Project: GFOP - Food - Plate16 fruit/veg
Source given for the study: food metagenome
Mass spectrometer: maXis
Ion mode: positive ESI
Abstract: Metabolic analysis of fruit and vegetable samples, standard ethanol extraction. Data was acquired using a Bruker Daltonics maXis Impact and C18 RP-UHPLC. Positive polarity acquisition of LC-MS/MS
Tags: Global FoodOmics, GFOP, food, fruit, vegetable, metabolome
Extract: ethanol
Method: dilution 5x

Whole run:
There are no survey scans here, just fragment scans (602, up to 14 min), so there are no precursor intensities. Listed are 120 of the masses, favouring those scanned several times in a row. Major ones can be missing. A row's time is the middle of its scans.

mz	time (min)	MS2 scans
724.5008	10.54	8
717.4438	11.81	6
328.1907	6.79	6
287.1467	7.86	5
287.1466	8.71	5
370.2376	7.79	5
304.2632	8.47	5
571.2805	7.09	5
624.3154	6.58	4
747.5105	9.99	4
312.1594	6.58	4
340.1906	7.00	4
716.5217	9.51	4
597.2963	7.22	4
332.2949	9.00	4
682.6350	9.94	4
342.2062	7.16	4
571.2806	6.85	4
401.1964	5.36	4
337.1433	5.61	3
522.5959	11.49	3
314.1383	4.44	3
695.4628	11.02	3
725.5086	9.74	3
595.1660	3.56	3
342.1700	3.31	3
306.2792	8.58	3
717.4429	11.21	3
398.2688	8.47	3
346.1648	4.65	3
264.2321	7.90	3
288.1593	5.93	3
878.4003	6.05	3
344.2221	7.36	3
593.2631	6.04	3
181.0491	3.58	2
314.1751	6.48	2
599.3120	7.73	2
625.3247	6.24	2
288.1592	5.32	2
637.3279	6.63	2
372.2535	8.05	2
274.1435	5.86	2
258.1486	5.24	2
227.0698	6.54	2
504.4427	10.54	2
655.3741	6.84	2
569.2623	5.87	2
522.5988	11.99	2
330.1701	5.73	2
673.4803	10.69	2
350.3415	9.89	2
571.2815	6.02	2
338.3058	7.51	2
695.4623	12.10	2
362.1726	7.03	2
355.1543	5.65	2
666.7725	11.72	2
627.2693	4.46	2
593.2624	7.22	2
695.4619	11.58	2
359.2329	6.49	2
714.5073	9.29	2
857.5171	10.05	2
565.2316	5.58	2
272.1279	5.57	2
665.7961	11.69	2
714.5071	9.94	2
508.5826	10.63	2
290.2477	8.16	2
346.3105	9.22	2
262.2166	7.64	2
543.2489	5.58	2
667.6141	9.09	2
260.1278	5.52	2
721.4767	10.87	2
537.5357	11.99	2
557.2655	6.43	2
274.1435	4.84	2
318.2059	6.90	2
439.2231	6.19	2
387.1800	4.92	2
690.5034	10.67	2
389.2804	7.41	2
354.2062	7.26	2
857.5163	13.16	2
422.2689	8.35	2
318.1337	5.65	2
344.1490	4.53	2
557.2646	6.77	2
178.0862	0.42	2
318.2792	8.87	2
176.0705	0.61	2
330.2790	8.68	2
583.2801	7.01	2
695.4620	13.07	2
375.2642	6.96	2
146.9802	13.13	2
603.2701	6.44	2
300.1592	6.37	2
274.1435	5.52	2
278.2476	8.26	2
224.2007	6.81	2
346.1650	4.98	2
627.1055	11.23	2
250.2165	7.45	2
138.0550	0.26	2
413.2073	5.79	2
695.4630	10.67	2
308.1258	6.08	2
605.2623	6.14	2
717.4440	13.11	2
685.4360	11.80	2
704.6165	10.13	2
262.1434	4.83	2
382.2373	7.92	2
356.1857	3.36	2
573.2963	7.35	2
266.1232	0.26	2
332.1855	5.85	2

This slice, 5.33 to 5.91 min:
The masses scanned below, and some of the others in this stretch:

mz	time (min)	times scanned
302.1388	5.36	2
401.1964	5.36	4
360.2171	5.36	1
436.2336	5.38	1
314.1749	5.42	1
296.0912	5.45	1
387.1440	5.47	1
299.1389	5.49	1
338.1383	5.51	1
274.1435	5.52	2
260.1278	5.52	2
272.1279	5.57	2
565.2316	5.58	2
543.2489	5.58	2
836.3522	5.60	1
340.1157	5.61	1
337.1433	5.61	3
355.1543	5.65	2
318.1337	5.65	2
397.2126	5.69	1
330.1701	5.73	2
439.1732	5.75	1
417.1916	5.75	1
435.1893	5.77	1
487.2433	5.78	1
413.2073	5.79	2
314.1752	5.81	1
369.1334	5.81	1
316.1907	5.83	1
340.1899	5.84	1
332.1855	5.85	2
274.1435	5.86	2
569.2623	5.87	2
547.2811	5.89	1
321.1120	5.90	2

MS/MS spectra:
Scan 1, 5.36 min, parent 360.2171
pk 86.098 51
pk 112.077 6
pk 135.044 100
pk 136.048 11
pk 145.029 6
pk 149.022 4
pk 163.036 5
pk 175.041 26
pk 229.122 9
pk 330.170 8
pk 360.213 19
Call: Best ion formula, uncertain: C21H30NO4+. This spectrum alone may not be enough to confirm it. Estimated probability 0.55.
Assigned peaks: 360.213 C21H30NO4+ (precursor); 330.170 C19H24NO4+ loss of C2H6; 229.122 C15H17O2+; 149.022 C8H5O3+; 145.029 C9H5O2+; 135.044 C8H7O2+

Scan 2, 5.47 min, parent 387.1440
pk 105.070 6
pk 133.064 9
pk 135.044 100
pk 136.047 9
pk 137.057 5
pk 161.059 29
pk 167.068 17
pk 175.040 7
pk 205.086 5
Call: Fragments with one fitting formula: 105.070 C8H9+. Formula: undetermined. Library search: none.

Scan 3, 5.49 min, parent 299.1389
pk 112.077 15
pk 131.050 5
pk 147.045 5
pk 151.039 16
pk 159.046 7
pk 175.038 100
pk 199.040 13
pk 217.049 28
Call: Best ion formula, uncertain: C17H19N2O3+. Estimated probability 0.84.
Assigned peaks: 199.040 C12H7O3+; 175.038 C10H7O3+; 151.039 C8H7O3+; 147.045 C9H7O2+

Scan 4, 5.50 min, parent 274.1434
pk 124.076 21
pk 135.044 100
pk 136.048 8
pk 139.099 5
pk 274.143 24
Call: Likely Piperamide-C5:1, O=C(C=CCCc1ccc2c(c1)OCO2)N1CCCC1 (C16H19NO3, [M+H]+). Estimated probability 0.71.
Assigned peaks: 274.143 C16H20NO3+ (precursor); 135.044 C8H7O2+ methylenedioxybenzyl or methoxybenzoyl; 124.076 C7H10NO+ (*C=CC(=O)N1CCCC1)
Candidates for C16H19NO3 [M+H]+, with the chance of each: Piperamide-C5:1, O=C(C=CCCc1ccc2c(c1)OCO2)N1CCCC1 (0.71); something else (0.29)

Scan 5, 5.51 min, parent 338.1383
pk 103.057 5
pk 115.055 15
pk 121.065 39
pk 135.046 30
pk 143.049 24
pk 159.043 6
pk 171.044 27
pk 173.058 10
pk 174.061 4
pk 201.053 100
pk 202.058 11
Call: Fragments with one fitting formula: 121.065 C8H9O+, 115.055 C9H7+. Ranked ion formulas (unconfirmed): C12H24N3O6S+ 0.31. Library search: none.

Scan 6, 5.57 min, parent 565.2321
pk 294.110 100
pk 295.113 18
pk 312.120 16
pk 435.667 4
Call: Best ion formula, uncertain: C32H34N2NaO6+. Estimated probability 0.88.
Assigned peaks: 312.120 C16H19NNaO4+; 294.110 C16H17NNaO3+

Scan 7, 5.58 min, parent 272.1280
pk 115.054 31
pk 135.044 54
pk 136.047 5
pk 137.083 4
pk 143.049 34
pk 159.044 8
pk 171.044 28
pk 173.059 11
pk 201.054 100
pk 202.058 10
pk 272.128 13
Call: [M+H]+ of Piperyline (C16H17NO3); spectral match. O=C(C=CC=Cc1ccc2c(c1)OCO2)N1CCCC1.
Assigned peaks: 272.128 C16H18NO3+ (precursor); 201.054 C12H9O3+ (*C(=O)C=CC=Cc1ccc2c(c1)OCO2); 173.059 C11H9O2+ (*C=CC=Cc1ccc2c(c1)OCO2); 171.044 C11H7O2+; 159.044 C10H7O2+; 143.049 C10H7O+; 135.044 C8H7O2+; 115.054 C9H7+

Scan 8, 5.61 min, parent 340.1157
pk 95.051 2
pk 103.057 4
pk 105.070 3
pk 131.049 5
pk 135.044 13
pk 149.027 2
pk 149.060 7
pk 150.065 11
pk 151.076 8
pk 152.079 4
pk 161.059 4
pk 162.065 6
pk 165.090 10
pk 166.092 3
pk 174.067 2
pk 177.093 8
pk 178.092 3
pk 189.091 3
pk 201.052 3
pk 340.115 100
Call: [M+Na]+ of C17H19NO5; best candidate, uncertain: Piperodione, O=C(CCC(=O)c1ccc2c(c1)OCO2)C(=O)N1CCCCC1. Another ion of the same compound would help confirm this. Estimated probability 0.68.
Assigned peaks: 340.115 C17H19NNaO5+ (precursor); 201.052 C10H10NaO3+; 189.091 C12H13O2+; 174.067 C11H10O2+•; 161.059 C10H9O2+; 151.076 C9H11O2+; 149.060 C9H9O2+; 135.044 C8H7O2+; 131.049 C9H7O+; 105.070 C8H9+

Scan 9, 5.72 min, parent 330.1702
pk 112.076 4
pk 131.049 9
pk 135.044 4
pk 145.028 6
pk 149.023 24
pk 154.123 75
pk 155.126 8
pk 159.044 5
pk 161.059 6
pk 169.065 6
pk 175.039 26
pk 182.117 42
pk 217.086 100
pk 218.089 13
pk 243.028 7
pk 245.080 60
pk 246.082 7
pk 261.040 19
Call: Likely formula C19H23NO4 ([M+H]+, ion C19H24NO4+). Estimated probability 0.98. Likely class: Benzodioxoles.
Assigned peaks: 245.080 C14H13O4+ loss of C5H11N; 217.086 C13H13O3+; 182.117 C10H16NO2+; 175.039 C10H7O3+; 169.065 C12H9O+; 161.059 C10H9O2+; 159.044 C10H7O2+; 154.123 C9H16NO+; 149.023 C8H5O3+; 145.028 C9H5O2+; 135.044 C8H7O2+; 131.049 C9H7O+; 112.076 C6H10NO+

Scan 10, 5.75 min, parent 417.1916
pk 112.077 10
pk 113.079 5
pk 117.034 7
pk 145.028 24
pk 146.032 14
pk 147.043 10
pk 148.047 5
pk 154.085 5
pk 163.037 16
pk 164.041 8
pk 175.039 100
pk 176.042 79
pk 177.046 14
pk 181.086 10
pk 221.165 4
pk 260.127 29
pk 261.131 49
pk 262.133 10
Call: Formula: undetermined. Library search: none.

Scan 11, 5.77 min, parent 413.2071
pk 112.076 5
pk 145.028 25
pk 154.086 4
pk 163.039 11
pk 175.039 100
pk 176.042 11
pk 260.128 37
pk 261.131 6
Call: Likely formula C23H28N2O5 ([M+H]+, ion C23H29N2O5+). Estimated probability 0.82. Likely class: Benzodioxoles.
Assigned peaks: 260.128 C15H18NO3+; 175.039 C10H7O3+; 163.039 C9H7O3+; 154.086 C8H12NO2+; 145.028 C9H5O2+; 112.076 C6H10NO+

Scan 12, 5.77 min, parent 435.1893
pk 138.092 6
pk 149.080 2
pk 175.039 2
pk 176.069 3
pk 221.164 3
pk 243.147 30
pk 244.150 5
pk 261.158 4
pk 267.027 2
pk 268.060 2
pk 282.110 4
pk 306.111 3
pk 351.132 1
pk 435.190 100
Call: Elutes with scan 11, and the two masses fit one molecule, C23H28N2O5, as [M+H]+ there and [M+Na]+ here. That would make the ion C23H28N2NaO5+.
Assigned peaks: 435.190 C23H28N2NaO5+ (precursor); 351.132 C18H20N2NaO4+ loss of C5H8O; 306.111 C17H17NNaO3+; 282.110 C15H17NNaO3+; 268.060 C15H10NO4+; 267.027 C13H8NaO5+; 261.158 C13H22N2NaO2+; 243.147 C13H20N2NaO+; 221.164 C13H21N2O+; 176.069 C8H11NNaO2+; 175.039 C10H7O3+; 149.080 C6H13O4+; 138.092 C8H12NO+

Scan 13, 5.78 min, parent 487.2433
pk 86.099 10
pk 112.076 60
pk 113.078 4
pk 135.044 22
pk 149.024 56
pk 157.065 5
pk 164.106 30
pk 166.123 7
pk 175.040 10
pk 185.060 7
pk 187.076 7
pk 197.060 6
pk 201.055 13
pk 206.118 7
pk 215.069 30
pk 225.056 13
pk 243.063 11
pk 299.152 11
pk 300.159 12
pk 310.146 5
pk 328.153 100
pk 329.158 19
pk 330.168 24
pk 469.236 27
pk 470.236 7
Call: Fragments with one fitting formula: 166.123 C10H16NO+, 112.076 C6H10NO+. Formula: undetermined. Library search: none.

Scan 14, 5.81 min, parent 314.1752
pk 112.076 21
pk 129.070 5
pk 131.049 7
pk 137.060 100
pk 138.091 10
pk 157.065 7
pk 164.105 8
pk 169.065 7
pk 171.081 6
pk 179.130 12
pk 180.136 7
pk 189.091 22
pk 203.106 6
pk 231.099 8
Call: The ion is C19H24NO3+. Estimated probability 0.99.
Assigned peaks: 203.106 C13H15O2+; 189.091 C12H13O2+; 179.130 C11H17NO+•; 171.081 C12H11O+; 169.065 C12H9O+; 157.065 C11H9O+; 138.091 C8H12NO+; 137.060 C8H9O2+; 131.049 C9H7O+; 129.070 C10H9+; 112.076 C6H10NO+

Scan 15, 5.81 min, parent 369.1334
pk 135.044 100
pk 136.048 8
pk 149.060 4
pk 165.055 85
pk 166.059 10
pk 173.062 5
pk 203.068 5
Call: Formula: undetermined. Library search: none. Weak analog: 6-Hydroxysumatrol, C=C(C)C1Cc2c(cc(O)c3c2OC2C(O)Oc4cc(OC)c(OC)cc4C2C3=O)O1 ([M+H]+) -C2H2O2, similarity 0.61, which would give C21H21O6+.

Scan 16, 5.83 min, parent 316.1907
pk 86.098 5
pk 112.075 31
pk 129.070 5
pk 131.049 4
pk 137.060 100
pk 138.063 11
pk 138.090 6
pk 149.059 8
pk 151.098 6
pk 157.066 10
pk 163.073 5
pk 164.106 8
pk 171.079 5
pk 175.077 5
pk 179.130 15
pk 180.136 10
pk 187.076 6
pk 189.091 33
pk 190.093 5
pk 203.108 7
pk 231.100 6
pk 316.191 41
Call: Best ion formula, uncertain: C19H26NO3+. This spectrum alone may not be enough to confirm it. Estimated probability 0.75.
Assigned peaks: 316.191 C19H26NO3+ (precursor); 203.108 C13H15O2+; 189.091 C12H13O2+; 187.076 C12H11O2+; 179.130 C11H17NO+•; 164.106 C10H14NO+; 149.059 C9H9O2+; 138.090 C8H12NO+; 137.060 C8H9O2+; 131.049 C9H7O+; 129.070 C10H9+; 112.075 C6H10NO+

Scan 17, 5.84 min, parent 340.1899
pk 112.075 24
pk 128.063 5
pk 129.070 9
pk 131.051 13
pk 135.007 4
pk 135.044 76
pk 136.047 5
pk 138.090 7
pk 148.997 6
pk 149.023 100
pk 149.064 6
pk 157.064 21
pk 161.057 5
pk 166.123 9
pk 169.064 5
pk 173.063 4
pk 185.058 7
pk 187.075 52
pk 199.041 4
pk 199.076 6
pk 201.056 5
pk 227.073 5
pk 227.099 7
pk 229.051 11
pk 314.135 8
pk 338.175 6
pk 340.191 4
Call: Best ion formula, uncertain: C21H26NO3+. Estimated probability 0.79.
Assigned peaks: 340.191 C21H26NO3+ (precursor); 199.076 C13H11O2+; 187.075 C12H11O2+; 169.064 C12H9O+; 166.123 C10H16NO+; 157.064 C11H9O+; 149.023 C8H5O3+; 138.090 C8H12NO+; 135.044 C8H7O2+; 129.070 C10H9+; 112.075 C6H10NO+

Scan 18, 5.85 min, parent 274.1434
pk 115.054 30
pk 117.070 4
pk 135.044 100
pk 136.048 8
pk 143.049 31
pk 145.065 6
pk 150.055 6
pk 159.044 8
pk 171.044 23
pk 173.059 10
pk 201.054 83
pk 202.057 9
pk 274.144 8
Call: Piperlonguminine, C16H19NO3, [M+H]+, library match (level 2). SMILES CC(C)CNC(=O)C=CC=Cc1ccc2c(c1)OCO2.
Assigned peaks: 274.144 C16H20NO3+ (precursor); 201.054 C12H9O3+ (*C(=O)C=CC=Cc1ccc2c(c1)OCO2); 173.059 C11H9O2+ (*C=CC=Cc1ccc2c(c1)OCO2); 171.044 C11H7O2+; 159.044 C10H7O2+; 150.055 C8H8NO2+; 145.065 C10H9O+; 143.049 C10H7O+; 135.044 C8H7O2+; 117.070 C9H9+; 115.054 C9H7+

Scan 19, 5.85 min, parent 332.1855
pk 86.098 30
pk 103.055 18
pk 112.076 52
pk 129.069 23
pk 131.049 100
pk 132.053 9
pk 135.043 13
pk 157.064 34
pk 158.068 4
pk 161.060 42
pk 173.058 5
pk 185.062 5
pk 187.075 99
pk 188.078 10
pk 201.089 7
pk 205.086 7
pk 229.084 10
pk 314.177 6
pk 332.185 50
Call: The ion is C19H26NO4+. Estimated probability 0.99.
Assigned peaks: 332.185 C19H26NO4+ (precursor); 205.086 C12H13O3+; 187.075 C12H11O2+; 161.060 C10H9O2+; 157.064 C11H9O+; 135.043 C8H7O2+; 131.049 C9H7O+; 129.069 C10H9+; 112.076 C6H10NO+

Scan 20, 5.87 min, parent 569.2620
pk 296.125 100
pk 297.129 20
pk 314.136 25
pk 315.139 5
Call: Comes out with scan 18, and the two masses fit one molecule, C16H19NO3, as [M+H]+ there and [2M+Na]+ here. So this ion is probably C32H38N2NaO6+.
Assigned peaks: 314.136 C16H21NNaO4+; 296.125 C16H19NNaO3+

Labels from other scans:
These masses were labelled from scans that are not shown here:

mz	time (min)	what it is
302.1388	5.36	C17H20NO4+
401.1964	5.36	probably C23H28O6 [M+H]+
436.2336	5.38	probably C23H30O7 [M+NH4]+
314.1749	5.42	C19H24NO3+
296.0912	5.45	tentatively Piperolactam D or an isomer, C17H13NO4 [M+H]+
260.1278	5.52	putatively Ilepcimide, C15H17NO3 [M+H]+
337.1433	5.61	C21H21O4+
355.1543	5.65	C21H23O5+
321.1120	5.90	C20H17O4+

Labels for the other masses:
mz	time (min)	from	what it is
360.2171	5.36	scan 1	tentatively C21H30NO4+
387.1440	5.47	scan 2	unlabelled
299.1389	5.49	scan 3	tentatively C17H19N2O3+
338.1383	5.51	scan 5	unlabelled
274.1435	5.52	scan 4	likely Piperamide-C5:1, C16H19NO3 [M+H]+
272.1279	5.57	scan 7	putatively Piperyline, C16H17NO3 [M+H]+
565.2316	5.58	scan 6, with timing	probably [2M+Na]+ of the molecule that gives 272.1279 (putatively Piperyline)
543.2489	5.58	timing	probably [2M+H]+ of the molecule that gives 272.1279 (putatively Piperyline)
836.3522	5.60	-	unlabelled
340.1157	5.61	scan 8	tentatively Piperodione, C17H19NO5 [M+Na]+
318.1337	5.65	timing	probably [M+H]+ of the molecule that gives 340.1157 (tentatively Piperodione)
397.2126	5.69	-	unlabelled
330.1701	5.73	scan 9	probably C19H23NO4 [M+H]+
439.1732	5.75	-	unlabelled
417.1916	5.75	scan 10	unlabelled
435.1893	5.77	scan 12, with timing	probably [M+Na]+ of the molecule that gives 413.2073 (C23H28N2O5)
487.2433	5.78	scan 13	unlabelled
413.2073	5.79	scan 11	probably C23H28N2O5 [M+H]+
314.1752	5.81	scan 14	C19H24NO3+
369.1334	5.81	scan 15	unlabelled
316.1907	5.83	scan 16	tentatively C19H26NO3+
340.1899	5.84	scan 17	tentatively C21H26NO3+
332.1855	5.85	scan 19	C19H26NO4+
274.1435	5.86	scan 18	putatively Piperlonguminine, C16H19NO3 [M+H]+
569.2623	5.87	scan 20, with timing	probably [2M+Na]+ of the molecule that gives 274.1435 (putatively Piperlonguminine)
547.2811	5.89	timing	probably [2M+H]+ of the molecule that gives 274.1435 (putatively Piperlonguminine)

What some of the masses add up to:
- At 5.57 min, 3 masses probably come from one molecule, putatively Piperyline (C16H17NO3): 272.1279 [M+H]+, 543.2489 [2M+H]+ and 565.2316 [2M+Na]+.
- At 5.61 min, 2 masses probably come from one molecule, tentatively Piperodione (C17H19NO5): 340.1157 [M+Na]+ and 318.1337 [M+H]+.
- At 5.79 min, 2 masses probably come from one molecule, C23H28N2O5: 413.2073 [M+H]+ and 435.1893 [M+Na]+.
- At 5.86 min, 3 masses probably come from one molecule, putatively Piperlonguminine (C16H19NO3): 274.1435 [M+H]+, 547.2811 [2M+H]+ and 569.2623 [2M+Na]+.